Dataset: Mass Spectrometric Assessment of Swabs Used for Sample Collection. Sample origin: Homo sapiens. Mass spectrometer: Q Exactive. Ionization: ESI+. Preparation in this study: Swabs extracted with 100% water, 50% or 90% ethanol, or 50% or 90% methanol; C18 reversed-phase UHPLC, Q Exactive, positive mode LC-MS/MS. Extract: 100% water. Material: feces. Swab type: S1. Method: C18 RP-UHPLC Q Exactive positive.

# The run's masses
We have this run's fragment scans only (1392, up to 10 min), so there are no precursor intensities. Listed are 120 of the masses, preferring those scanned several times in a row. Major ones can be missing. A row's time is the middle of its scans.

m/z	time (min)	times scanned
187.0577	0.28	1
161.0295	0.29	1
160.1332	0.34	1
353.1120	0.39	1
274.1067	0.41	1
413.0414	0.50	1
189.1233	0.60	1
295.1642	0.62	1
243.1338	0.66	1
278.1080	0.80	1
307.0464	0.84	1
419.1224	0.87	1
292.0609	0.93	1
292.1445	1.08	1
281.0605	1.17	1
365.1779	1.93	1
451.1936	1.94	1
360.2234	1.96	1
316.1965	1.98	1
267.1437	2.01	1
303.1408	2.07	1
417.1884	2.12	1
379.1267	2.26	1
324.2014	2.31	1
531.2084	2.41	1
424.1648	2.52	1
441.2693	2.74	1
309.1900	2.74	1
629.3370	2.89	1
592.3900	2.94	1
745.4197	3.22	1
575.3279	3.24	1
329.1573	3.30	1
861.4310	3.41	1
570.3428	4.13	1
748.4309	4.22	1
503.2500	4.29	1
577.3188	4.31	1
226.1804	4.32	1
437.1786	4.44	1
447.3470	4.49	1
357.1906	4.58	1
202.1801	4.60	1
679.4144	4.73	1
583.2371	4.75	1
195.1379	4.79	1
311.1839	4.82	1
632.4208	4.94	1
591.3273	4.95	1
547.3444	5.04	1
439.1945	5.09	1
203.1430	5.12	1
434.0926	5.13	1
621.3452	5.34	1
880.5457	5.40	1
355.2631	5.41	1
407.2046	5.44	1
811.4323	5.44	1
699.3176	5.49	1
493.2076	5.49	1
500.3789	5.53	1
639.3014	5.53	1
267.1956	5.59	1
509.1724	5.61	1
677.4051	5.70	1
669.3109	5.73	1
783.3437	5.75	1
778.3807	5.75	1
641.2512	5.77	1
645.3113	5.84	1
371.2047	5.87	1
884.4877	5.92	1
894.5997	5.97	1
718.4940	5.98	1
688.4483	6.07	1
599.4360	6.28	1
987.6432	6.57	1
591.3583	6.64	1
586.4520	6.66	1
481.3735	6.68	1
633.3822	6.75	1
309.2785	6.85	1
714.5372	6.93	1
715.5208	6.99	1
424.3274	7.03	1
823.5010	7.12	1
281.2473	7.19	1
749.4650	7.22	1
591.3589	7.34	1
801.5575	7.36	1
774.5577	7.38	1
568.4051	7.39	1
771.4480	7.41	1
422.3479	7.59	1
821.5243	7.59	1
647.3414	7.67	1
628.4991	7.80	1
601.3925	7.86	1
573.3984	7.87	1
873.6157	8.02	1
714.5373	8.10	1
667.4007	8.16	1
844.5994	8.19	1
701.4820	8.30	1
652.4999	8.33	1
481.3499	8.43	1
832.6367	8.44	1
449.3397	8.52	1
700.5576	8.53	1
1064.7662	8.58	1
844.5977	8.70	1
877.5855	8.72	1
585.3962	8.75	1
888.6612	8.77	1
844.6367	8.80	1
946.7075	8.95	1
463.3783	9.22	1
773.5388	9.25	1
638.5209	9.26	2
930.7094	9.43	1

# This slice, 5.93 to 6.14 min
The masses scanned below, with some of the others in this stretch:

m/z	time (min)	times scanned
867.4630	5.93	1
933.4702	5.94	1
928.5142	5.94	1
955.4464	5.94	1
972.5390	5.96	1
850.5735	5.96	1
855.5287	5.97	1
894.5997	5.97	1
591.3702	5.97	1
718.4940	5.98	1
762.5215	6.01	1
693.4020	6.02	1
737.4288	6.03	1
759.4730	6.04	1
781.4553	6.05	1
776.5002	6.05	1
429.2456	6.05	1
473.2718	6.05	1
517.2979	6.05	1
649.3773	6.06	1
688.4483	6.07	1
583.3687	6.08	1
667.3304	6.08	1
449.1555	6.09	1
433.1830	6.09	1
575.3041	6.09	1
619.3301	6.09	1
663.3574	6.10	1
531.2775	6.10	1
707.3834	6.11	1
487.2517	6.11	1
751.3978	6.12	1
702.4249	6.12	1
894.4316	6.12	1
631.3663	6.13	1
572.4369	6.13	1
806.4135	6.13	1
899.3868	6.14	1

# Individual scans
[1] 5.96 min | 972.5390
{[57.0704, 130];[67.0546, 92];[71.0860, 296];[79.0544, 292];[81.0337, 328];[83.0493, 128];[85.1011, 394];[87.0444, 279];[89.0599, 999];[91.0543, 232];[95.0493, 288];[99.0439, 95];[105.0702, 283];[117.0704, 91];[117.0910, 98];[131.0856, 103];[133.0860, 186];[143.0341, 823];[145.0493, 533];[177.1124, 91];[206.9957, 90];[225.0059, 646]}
Fragments with one fitting formula: 143.0341 C6H7O4+, 131.0856 C10H11+, 117.0910 C6H13O2+, 117.0704 C9H9+, 105.0702 C8H9+, 99.0439 C5H7O2+, 95.0493 C6H7O+, 91.0543 C7H7+, 89.0599 C4H9O2+, 87.0444 C4H7O2+, 85.1011 C6H13+, 83.0493 C5H7O+, 81.0337 C5H5O+, 79.0544 C6H7+, 71.0860 C5H11+, 67.0546 C5H7+, 57.0704 C4H9+. Commonly read as 91.0543 (benzyl or tropylium), 89.0599 (polyethylene glycol unit), though other structures fit.

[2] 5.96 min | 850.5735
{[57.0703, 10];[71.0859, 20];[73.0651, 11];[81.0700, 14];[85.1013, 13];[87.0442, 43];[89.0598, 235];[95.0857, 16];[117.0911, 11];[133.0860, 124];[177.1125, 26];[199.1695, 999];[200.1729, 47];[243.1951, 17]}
[M+NH4]+ of C40H80O17; best candidate, uncertain: CCCCCCCCCC(=O)OCCOCCOCCOCCOCCOCCOCCOCCOCCOCCOCCOCCOCCOCCOCCO. Class: Fatty Acyls.
Peaks:
87.0442 C4H7O2+
89.0598 C4H9O2+
199.1695 C12H23O2+
Candidates for C40H80O17 [M+NH4]+, with the chance of each:
CCCCCCCCCC(=O)OCCOCCOCCOCCOCCOCCOCCOCCOCCOCCOCCOCCOCCOCCOCCO 0.68
something else 0.32

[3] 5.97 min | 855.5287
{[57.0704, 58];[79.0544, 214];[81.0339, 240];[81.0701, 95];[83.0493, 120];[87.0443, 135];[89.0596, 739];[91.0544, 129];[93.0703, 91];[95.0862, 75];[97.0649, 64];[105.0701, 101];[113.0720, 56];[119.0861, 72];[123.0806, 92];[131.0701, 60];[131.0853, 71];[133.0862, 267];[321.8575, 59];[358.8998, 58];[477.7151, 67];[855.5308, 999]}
Comes out with scan 2, and together they fit one molecule, C40H80O17, as [M+NH4]+ there and [M+Na]+ here. [M+Na]+ of C40H80O17; best candidate, uncertain: CCCCCCCCCC(=O)OCCOCCOCCOCCOCCOCCOCCOCCOCCOCCOCCOCCOCCOCCOCCO. Class: Fatty Acyls. This ion alone may not settle the call.
Peaks:
57.0704 C4H9+
79.0544 C6H7+
81.0339 C5H5O+
81.0701 C6H9+
83.0493 C5H7O+
87.0443 C4H7O2+
89.0596 C4H9O2+
91.0544 C7H7+
93.0703 C7H9+
95.0862 C7H11+
97.0649 C6H9O+
105.0701 C8H9+
119.0861 C9H11+
123.0806 C8H11O+
131.0701 C6H11O3+
131.0853 C10H11+
855.5308 C40H80NaO17+ precursor

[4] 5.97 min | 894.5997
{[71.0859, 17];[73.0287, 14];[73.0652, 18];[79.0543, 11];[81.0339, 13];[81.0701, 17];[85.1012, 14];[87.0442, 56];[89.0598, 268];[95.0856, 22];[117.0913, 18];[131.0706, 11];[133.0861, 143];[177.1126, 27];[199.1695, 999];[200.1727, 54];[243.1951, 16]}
[M+NH4]+ of C42H84O18; best candidate, uncertain: CCCCCCCCCC(=O)OCCOCCOCCOCCOCCOCCOCCOCCOCCOCCOCCOCCOCCOCCOCCOCCO. A better scan would help confirm this.
Peaks:
87.0442 C4H7O2+
89.0598 C4H9O2+
199.1695 C12H23O2+
Candidates for C42H84O18 [M+NH4]+, with the chance of each:
CCCCCCCCCC(=O)OCCOCCOCCOCCOCCOCCOCCOCCOCCOCCOCCOCCOCCOCCOCCOCCO 0.51
something else 0.49

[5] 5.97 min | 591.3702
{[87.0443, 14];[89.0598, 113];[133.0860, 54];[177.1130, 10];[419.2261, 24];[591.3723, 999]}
Fragments with one fitting formula: 89.0598 C4H9O2+, 87.0443 C4H7O2+. Commonly read as 89.0598 (polyethylene glycol unit), though other structures fit.

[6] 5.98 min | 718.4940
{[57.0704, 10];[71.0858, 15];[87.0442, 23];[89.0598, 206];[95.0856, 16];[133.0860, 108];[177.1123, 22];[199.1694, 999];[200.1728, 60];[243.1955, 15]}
[M+NH4]+ of C34H68O14; best candidate, uncertain: CCCCCCCCCC(=O)OCCOCCOCCOCCOCCOCCOCCOCCOCCOCCOCCOCCO. Class: Fatty Acyls.
Peaks:
89.0598 C4H9O2+
199.1694 C12H23O2+
Candidates for C34H68O14 [M+NH4]+, with the chance of each:
CCCCCCCCCC(=O)OCCOCCOCCOCCOCCOCCOCCOCCOCCOCCOCCOCCO 0.62
something else 0.38

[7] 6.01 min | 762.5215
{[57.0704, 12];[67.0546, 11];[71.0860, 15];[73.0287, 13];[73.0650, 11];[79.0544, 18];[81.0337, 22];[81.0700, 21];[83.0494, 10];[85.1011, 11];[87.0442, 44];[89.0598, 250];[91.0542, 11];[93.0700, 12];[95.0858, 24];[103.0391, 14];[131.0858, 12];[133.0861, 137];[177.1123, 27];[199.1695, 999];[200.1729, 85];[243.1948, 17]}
[M+NH4]+ of C36H72O15, probably CCCCCCCCCC(=O)OCCOCCOCCOCCOCCOCCOCCOCCOCCOCCOCCOCCOCCO. Class: Fatty Acyls.
Peaks:
87.0442 C4H7O2+
89.0598 C4H9O2+
199.1695 C12H23O2+
Candidates for C36H72O15 [M+NH4]+, with the chance of each:
CCCCCCCCCC(=O)OCCOCCOCCOCCOCCOCCOCCOCCOCCOCCOCCOCCOCCO 0.72
something else 0.28

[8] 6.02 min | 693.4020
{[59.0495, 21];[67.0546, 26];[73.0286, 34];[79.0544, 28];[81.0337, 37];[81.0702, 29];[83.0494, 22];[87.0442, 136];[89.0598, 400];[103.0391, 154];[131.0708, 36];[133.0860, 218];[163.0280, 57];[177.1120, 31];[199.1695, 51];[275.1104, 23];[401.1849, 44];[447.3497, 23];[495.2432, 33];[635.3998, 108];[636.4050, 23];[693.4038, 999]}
[M+Na]+ of C32H62O14; best candidate, uncertain: CCCCCCCCCC(=O)OCCOCCOCCOCCOCCOCCOCCOCCOCCOCCOCC(=O)O. A better scan would help confirm this.
Peaks:
59.0495 C3H7O+
67.0546 C5H7+
73.0286 C3H5O2+
79.0544 C6H7+
81.0337 C5H5O+
81.0702 C6H9+
83.0494 C5H7O+
87.0442 C4H7O2+
89.0598 C4H9O2+
103.0391 C4H7O3+
131.0708 C6H11O3+
199.1695 C12H23O2+
275.1104 C10H20NaO7+
693.4038 C32H62NaO14+ precursor
Candidates for C32H62O14 [M+Na]+, with the chance of each:
CCCCCCCCCC(=O)OCCOCCOCCOCCOCCOCCOCCOCCOCCOCCOCC(=O)O 0.51
something else 0.49

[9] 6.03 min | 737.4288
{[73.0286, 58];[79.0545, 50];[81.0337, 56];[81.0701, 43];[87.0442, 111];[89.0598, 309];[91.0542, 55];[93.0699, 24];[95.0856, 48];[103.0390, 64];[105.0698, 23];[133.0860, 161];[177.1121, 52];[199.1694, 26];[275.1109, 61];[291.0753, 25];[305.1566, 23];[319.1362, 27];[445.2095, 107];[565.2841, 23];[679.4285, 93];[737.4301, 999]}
[M+Na]+ of C34H66O15; best candidate, uncertain: CCCCCCCCCC(=O)OCCOCCOCCOCCOCCOCCOCCOCCOCCOCCOCCOCC(=O)O.
Peaks:
73.0286 C3H5O2+
79.0545 C6H7+
81.0337 C5H5O+
81.0701 C6H9+
87.0442 C4H7O2+
89.0598 C4H9O2+
91.0542 C7H7+
93.0699 C7H9+
95.0856 C7H11+
103.0390 C4H7O3+
105.0698 C8H9+
199.1694 C12H23O2+
275.1109 C10H20NaO7+
305.1566 C12H26NaO7+
319.1362 C12H24NaO8+
565.2841 C24H46NaO13+
679.4285 C34H63O13+
737.4301 C34H66NaO15+ precursor
Candidates for C34H66O15 [M+Na]+, with the chance of each:
CCCCCCCCCC(=O)OCCOCCOCCOCCOCCOCCOCCOCCOCCOCCOCCOCC(=O)O 0.55
something else 0.45

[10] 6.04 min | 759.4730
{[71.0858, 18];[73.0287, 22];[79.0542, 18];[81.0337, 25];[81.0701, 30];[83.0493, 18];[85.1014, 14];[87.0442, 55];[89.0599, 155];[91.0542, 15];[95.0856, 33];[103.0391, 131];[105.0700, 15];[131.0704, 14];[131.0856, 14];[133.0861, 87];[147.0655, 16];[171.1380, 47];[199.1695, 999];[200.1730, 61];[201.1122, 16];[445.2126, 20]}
Tentatively CCCCCCCCCC(=O)OCCOCCOCCOCCOCCOCCOCCOCCOCCOCCOCCOCCOCC(=O)O or a related isomer (C36H70O16, [M+H]+). Class: Carboxylic acids and derivatives.
Peaks:
87.0442 C4H7O2+
89.0599 C4H9O2+
103.0391 C4H7O3+
171.1380 C10H19O2+
199.1695 C12H23O2+
Candidates for C36H70O16 [M+H]+, with the chance of each:
CCCCCCCCCC(=O)OCCOCCOCCOCCOCCOCCOCCOCCOCCOCCOCCOCCOCC(=O)O 0.27
something else 0.73

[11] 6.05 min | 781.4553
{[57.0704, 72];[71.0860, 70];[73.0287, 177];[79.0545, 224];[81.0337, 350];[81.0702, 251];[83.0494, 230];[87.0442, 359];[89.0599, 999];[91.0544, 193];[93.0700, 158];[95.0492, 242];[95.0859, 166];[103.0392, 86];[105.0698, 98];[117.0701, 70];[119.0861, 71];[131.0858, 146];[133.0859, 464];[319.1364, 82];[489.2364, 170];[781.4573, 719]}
Elutes with scan 10, and the two masses fit one molecule, C36H70O16, as [M+H]+ there and [M+Na]+ here. That would make the ion C36H70NaO16+.
Peaks:
57.0704 C4H9+
71.0860 C5H11+
73.0287 C3H5O2+
79.0545 C6H7+
81.0337 C5H5O+
81.0702 C6H9+
83.0494 C5H7O+
87.0442 C4H7O2+
89.0599 C4H9O2+
91.0544 C7H7+
93.0700 C7H9+
95.0492 C6H7O+
95.0859 C7H11+
103.0392 C4H7O3+
105.0698 C8H9+
117.0701 C9H9+
119.0861 C9H11+
131.0858 C10H11+
319.1364 C12H24NaO8+
781.4573 C36H70NaO16+ precursor

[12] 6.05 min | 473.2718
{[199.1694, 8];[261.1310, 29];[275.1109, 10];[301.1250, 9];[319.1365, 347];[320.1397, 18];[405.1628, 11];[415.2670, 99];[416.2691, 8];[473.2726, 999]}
[M+Na]+ of C22H42O9; best candidate, uncertain: CCCCCCCCCC(=O)OCCOCCOCCOCCOCCOCC(=O)O. Class: Carboxylic acids and derivatives.
Peaks:
261.1310 C10H22NaO6+
319.1365 C12H24NaO8+
415.2670 C20H40NaO7+
473.2726 C22H42NaO9+ precursor
Candidates for C22H42O9 [M+Na]+, with the chance of each:
CCCCCCCCCC(=O)OCCOCCOCCOCCOCCOCC(=O)O 0.69
something else 0.31

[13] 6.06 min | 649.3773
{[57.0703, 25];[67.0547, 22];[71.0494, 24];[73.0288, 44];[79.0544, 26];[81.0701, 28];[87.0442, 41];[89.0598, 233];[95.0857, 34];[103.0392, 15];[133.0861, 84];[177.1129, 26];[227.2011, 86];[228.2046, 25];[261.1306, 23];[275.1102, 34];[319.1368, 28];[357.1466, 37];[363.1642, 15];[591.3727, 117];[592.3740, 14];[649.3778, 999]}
[M+Na]+ of C30H58O13; best candidate, uncertain: CCCCCCCCCC(=O)OCCOCCOCCOCCOCCOCCOCCOCCOCCOCC(=O)O.
Peaks:
57.0703 C4H9+
67.0547 C5H7+
71.0494 C4H7O+
73.0288 C3H5O2+
79.0544 C6H7+
81.0701 C6H9+
87.0442 C4H7O2+
89.0598 C4H9O2+
95.0857 C7H11+
103.0392 C4H7O3+
227.2011 C14H27O2+
261.1306 C10H22NaO6+
275.1102 C10H20NaO7+
319.1368 C12H24NaO8+
649.3778 C30H58NaO13+ precursor
Candidates for C30H58O13 [M+Na]+, with the chance of each:
CCCCCCCCCC(=O)OCCOCCOCCOCCOCCOCCOCCOCCOCCOCC(=O)O 0.70
something else 0.30

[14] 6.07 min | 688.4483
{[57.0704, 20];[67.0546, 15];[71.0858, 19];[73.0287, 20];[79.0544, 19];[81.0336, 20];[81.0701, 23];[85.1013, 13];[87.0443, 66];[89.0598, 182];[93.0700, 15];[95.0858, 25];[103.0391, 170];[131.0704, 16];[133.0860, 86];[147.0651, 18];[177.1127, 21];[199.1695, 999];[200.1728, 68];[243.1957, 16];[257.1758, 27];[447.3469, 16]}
Appears at about the same time as scan 8, and together they fit one molecule, C32H62O14, as [M+Na]+ there and [M+NH4]+ here. [M+NH4]+ of C32H62O14; best candidate, uncertain: CCCCCCCCCC(=O)OCCOCCOCCOCCOCCOCCOCCOCCOCCOCCOCC(=O)O. Class: Carboxylic acids and derivatives.
Peaks:
87.0443 C4H7O2+
89.0598 C4H9O2+
103.0391 C4H7O3+
199.1695 C12H23O2+
Candidates for C32H62O14 [M+NH4]+, with the chance of each:
CCCCCCCCCC(=O)OCCOCCOCCOCCOCCOCCOCCOCCOCCOCCOCC(=O)O 0.50
CCCCCCCCCC(=O)OCCOC(=O)COCCOCCOCCOCCOCCOCCOCCOCCOCCO (in silico) 0.05
something else 0.45

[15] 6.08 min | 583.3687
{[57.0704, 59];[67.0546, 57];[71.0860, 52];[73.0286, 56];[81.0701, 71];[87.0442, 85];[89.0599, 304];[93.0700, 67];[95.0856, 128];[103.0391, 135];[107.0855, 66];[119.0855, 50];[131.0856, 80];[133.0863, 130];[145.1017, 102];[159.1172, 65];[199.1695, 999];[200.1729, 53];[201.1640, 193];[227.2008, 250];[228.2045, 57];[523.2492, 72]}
Tentatively CCCCCCCCCC(=O)OCCOCCOCCOCCOCCOCCOCCOCCOCC(=O)O or a related isomer (C28H54O12, [M+H]+).
Peaks:
57.0704 C4H9+
67.0546 C5H7+
71.0860 C5H11+
73.0286 C3H5O2+
81.0701 C6H9+
87.0442 C4H7O2+
89.0599 C4H9O2+
93.0700 C7H9+
95.0856 C7H11+
103.0391 C4H7O3+
107.0855 C8H11+
119.0855 C9H11+
131.0856 C10H11+
145.1017 C11H13+
159.1172 C12H15+
199.1695 C12H23O2+
201.1640 C15H21+
227.2008 C14H27O2+
Candidates for C28H54O12 [M+H]+, with the chance of each:
CCCCCCCCCC(=O)OCCOCCOCCOCCOCCOCCOCCOCCOCC(=O)O 0.34
something else 0.66

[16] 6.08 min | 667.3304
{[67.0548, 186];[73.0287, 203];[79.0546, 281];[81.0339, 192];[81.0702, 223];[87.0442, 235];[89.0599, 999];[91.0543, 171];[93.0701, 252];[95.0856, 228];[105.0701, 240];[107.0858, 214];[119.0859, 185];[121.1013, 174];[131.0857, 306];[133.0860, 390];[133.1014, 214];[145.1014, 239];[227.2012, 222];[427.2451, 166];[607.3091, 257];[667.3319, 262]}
C32H52NaO13+; most likely C32H52O13 as [M+Na]+. No structure assigned. This ion alone may not settle the call.
Peaks:
67.0548 C5H7+
73.0287 C3H5O2+
79.0546 C6H7+
81.0339 C5H5O+
81.0702 C6H9+
87.0442 C4H7O2+
89.0599 C4H9O2+
91.0543 C7H7+
93.0701 C7H9+
95.0856 C7H11+
105.0701 C8H9+
107.0858 C8H11+
119.0859 C9H11+
121.1013 C9H13+
131.0857 C10H11+
145.1014 C11H13+
227.2012 C14H27O2+
427.2451 C24H36NaO5+
607.3091 C30H48NaO11+
667.3319 C32H52NaO13+ precursor

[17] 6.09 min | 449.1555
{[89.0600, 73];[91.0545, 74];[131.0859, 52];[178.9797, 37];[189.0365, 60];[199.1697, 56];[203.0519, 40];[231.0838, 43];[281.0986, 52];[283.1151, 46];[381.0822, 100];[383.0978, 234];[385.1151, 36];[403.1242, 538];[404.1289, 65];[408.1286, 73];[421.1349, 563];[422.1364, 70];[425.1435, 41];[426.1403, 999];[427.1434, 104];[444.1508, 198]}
Fragments with one fitting formula: 131.0859 C10H11+, 91.0545 C7H7+, 89.0600 C4H9O2+.

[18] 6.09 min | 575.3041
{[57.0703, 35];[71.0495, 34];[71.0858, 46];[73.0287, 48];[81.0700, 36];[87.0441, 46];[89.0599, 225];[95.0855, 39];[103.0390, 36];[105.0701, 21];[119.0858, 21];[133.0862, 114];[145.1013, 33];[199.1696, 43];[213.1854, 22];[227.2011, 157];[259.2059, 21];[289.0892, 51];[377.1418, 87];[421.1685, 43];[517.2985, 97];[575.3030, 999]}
Fragments with one fitting formula: 145.1013 C11H13+, 119.0858 C9H11+, 105.0701 C8H9+, 103.0390 C4H7O3+, 95.0855 C7H11+, 89.0599 C4H9O2+, 87.0441 C4H7O2+, 81.0700 C6H9+, 73.0287 C3H5O2+, 71.0858 C5H11+, 71.0495 C4H7O+, 57.0703 C4H9+. Commonly read as 89.0599 (polyethylene glycol unit), though other structures fit. Candidate ion formulas, none certain: C26H48NaO12+, score 0.39; C32H47O7S+, score 0.34.

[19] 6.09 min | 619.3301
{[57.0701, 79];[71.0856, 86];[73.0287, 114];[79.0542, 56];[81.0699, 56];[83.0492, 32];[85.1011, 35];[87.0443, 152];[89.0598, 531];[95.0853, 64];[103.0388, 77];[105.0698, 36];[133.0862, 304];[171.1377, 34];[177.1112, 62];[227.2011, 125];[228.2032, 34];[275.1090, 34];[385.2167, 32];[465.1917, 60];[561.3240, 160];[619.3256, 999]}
Fragments with one fitting formula: 105.0698 C8H9+, 103.0388 C4H7O3+, 95.0853 C7H11+, 89.0598 C4H9O2+, 87.0443 C4H7O2+, 85.1011 C6H13+, 83.0492 C5H7O+, 81.0699 C6H9+, 79.0542 C6H7+, 73.0287 C3H5O2+, 71.0856 C5H11+, 57.0701 C4H9+. Commonly read as 89.0598 (polyethylene glycol unit), though other structures fit.

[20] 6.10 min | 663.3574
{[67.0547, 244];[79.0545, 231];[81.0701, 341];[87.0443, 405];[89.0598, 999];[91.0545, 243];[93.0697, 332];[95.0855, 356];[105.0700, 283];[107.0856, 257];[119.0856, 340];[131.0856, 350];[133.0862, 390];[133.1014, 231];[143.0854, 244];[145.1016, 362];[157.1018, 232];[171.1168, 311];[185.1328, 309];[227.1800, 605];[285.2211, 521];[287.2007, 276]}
C30H56NaO14+; most likely C30H56O14 as [M+Na]+. No structure assigned. This ion alone may not settle the call.
Peaks:
67.0547 C5H7+
79.0545 C6H7+
81.0701 C6H9+
87.0443 C4H7O2+
89.0598 C4H9O2+
91.0545 C7H7+
93.0697 C7H9+
95.0855 C7H11+
105.0700 C8H9+
107.0856 C8H11+
119.0856 C9H11+
131.0856 C10H11+
143.0854 C11H11+
145.1016 C11H13+
157.1018 C12H13+
171.1168 C13H15+
185.1328 C14H17+
227.1800 C17H23+
285.2211 C20H29O+
287.2007 C19H27O2+

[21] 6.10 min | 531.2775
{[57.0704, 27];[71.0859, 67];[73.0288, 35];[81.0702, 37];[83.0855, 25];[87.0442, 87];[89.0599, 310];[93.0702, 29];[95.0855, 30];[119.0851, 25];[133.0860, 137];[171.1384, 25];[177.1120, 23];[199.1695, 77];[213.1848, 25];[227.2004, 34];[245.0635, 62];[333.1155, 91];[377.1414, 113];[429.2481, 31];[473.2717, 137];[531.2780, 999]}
Ion formula probably C24H44NaO11+.
Peaks:
57.0704 C4H9+
71.0859 C5H11+
73.0288 C3H5O2+
81.0702 C6H9+
83.0855 C6H11+
87.0442 C4H7O2+
89.0599 C4H9O2+
93.0702 C7H9+
95.0855 C7H11+
119.0851 C9H11+
171.1384 C10H19O2+
199.1695 C12H23O2+
213.1848 C13H25O2+
227.2004 C14H27O2+
245.0635 C8H14NaO7+
333.1155 C12H22NaO9+
377.1414 C14H26NaO10+
429.2481 C22H37O8+
473.2717 C22H42NaO9+
531.2780 C24H44NaO11+ precursor

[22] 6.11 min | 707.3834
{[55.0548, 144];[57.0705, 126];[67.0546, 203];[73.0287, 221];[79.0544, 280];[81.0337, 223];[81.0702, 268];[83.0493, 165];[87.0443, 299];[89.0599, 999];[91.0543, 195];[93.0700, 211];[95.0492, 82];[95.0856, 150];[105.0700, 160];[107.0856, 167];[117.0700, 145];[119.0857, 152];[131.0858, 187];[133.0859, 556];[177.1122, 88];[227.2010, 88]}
Candidate ion formulas, none certain: C34H59O15+, score 0.64. The first would be C34H58O15 as [M+H]+. Assuming C34H59O15+: assigned product ions: 227.2010 C14H27O2+, 131.0858 C10H11+, 119.0857 C9H11+, 117.0700 C9H9+, 107.0856 C8H11+, 105.0700 C8H9+, 95.0856 C7H11+, 95.0492 C6H7O+, 93.0700 C7H9+, 91.0543 C7H7+, 89.0599 C4H9O2+, 87.0443 C4H7O2+, 83.0493 C5H7O+, 81.0702 C6H9+, 81.0337 C5H5O+, 79.0544 C6H7+, 73.0287 C3H5O2+, 67.0546 C5H7+, 57.0705 C4H9+, 55.0548 C4H7+.

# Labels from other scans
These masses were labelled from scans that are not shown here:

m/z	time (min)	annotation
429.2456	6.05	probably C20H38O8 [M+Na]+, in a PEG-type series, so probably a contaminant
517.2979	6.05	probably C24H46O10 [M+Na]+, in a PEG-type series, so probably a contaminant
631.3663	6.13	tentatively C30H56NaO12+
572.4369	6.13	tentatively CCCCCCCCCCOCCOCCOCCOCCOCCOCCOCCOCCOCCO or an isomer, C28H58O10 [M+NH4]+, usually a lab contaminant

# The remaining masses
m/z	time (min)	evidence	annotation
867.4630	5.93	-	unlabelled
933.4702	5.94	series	probably an ethoxylated polymer, in a series 44.026 Da apart in neutral mass
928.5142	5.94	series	probably an ethoxylated polymer, in a series 44.026 Da apart in neutral mass
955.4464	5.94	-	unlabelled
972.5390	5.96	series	probably an ethoxylated polymer, in a series 44.026 Da apart in neutral mass
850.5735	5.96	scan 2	tentatively CCCCCCCCCC(=O)OCCOCCOCCOCCOCCOCCOCCOCCOCCOCCOCCOCCOCCOCCOCCO, C40H80O17 [M+NH4]+, usually a lab contaminant
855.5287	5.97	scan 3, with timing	probably [M+Na]+ of the molecule that gives 850.5735 (C40H80O17), usually a lab contaminant
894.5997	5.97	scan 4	tentatively CCCCCCCCCC(=O)OCCOCCOCCOCCOCCOCCOCCOCCOCCOCCOCCOCCOCCOCCOCCOCCO, C42H84O18 [M+NH4]+, usually a lab contaminant
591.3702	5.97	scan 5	unlabelled
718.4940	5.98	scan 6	tentatively CCCCCCCCCC(=O)OCCOCCOCCOCCOCCOCCOCCOCCOCCOCCOCCOCCO, C34H68O14 [M+NH4]+, usually a lab contaminant
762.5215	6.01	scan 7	likely CCCCCCCCCC(=O)OCCOCCOCCOCCOCCOCCOCCOCCOCCOCCOCCOCCOCCO, C36H72O15 [M+NH4]+, usually a lab contaminant
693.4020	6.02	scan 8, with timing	probably [M+Na]+ of the molecule that gives 688.4483 (C32H62O14), usually a lab contaminant
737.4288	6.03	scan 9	tentatively CCCCCCCCCC(=O)OCCOCCOCCOCCOCCOCCOCCOCCOCCOCCOCCOCC(=O)O, C34H66O15 [M+Na]+, usually a lab contaminant
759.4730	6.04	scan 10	tentatively CCCCCCCCCC(=O)OCCOCCOCCOCCOCCOCCOCCOCCOCCOCCOCCOCCOCC(=O)O or an isomer, C36H70O16 [M+H]+, usually a lab contaminant
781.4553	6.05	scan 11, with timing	probably [M+Na]+ of the molecule that gives 759.4730 (C36H70O16), usually a lab contaminant
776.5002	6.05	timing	probably [M+NH4]+ of the molecule that gives 759.4730 (C36H70O16), usually a lab contaminant
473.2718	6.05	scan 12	tentatively CCCCCCCCCC(=O)OCCOCCOCCOCCOCCOCC(=O)O, C22H42O9 [M+Na]+, usually a lab contaminant
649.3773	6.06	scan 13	tentatively CCCCCCCCCC(=O)OCCOCCOCCOCCOCCOCCOCCOCCOCCOCC(=O)O, C30H58O13 [M+Na]+, usually a lab contaminant
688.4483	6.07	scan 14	tentatively CCCCCCCCCC(=O)OCCOCCOCCOCCOCCOCCOCCOCCOCCOCCOCC(=O)O, C32H62O14 [M+NH4]+, usually a lab contaminant
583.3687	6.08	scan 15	tentatively CCCCCCCCCC(=O)OCCOCCOCCOCCOCCOCCOCCOCCOCC(=O)O or an isomer, C28H54O12 [M+H]+, usually a lab contaminant
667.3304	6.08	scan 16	probably C32H52O13 [M+Na]+
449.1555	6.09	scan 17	unlabelled
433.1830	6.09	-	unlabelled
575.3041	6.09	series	probably an ethoxylated polymer, in a series 44.026 Da apart in neutral mass
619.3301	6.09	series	probably an ethoxylated polymer, in a series 44.026 Da apart in neutral mass
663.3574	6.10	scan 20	probably C30H56O14 [M+Na]+, in a PEG-type series, so probably a contaminant
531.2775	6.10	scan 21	tentatively C24H44NaO11+, in a PEG-type series, so probably a contaminant
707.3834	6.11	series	probably an ethoxylated polymer, in a series 44.026 Da apart in neutral mass
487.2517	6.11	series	probably an ethoxylated polymer, in a series 44.026 Da apart in neutral mass
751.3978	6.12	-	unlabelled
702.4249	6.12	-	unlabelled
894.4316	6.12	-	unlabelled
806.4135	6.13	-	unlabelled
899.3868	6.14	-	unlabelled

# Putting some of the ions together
- At 5.96 min, 2 masses probably come from one molecule, tentatively CCCCCCCCCC(=O)OCCOCCOCCOCCOCCOCCOCCOCCOCCOCCOCCOCCOCCOCCOCCO (C40H80O17), usually a lab contaminant: 850.5735 [M+NH4]+ and 855.5287 [M+Na]+.
- At 6.04 min, 3 masses probably come from one molecule, tentatively CCCCCCCCCC(=O)OCCOCCOCCOCCOCCOCCOCCOCCOCCOCCOCCOCCOCC(=O)O or an isomer (C36H70O16), usually a lab contaminant: 759.4730 [M+H]+, 781.4553 [M+Na]+ and 776.5002 [M+NH4]+.
- At 6.07 min, 2 masses probably come from one molecule, tentatively CCCCCCCCCC(=O)OCCOCCOCCOCCOCCOCCOCCOCCOCCOCCOCC(=O)O (C32H62O14), usually a lab contaminant: 688.4483 [M+NH4]+ and 693.4020 [M+Na]+.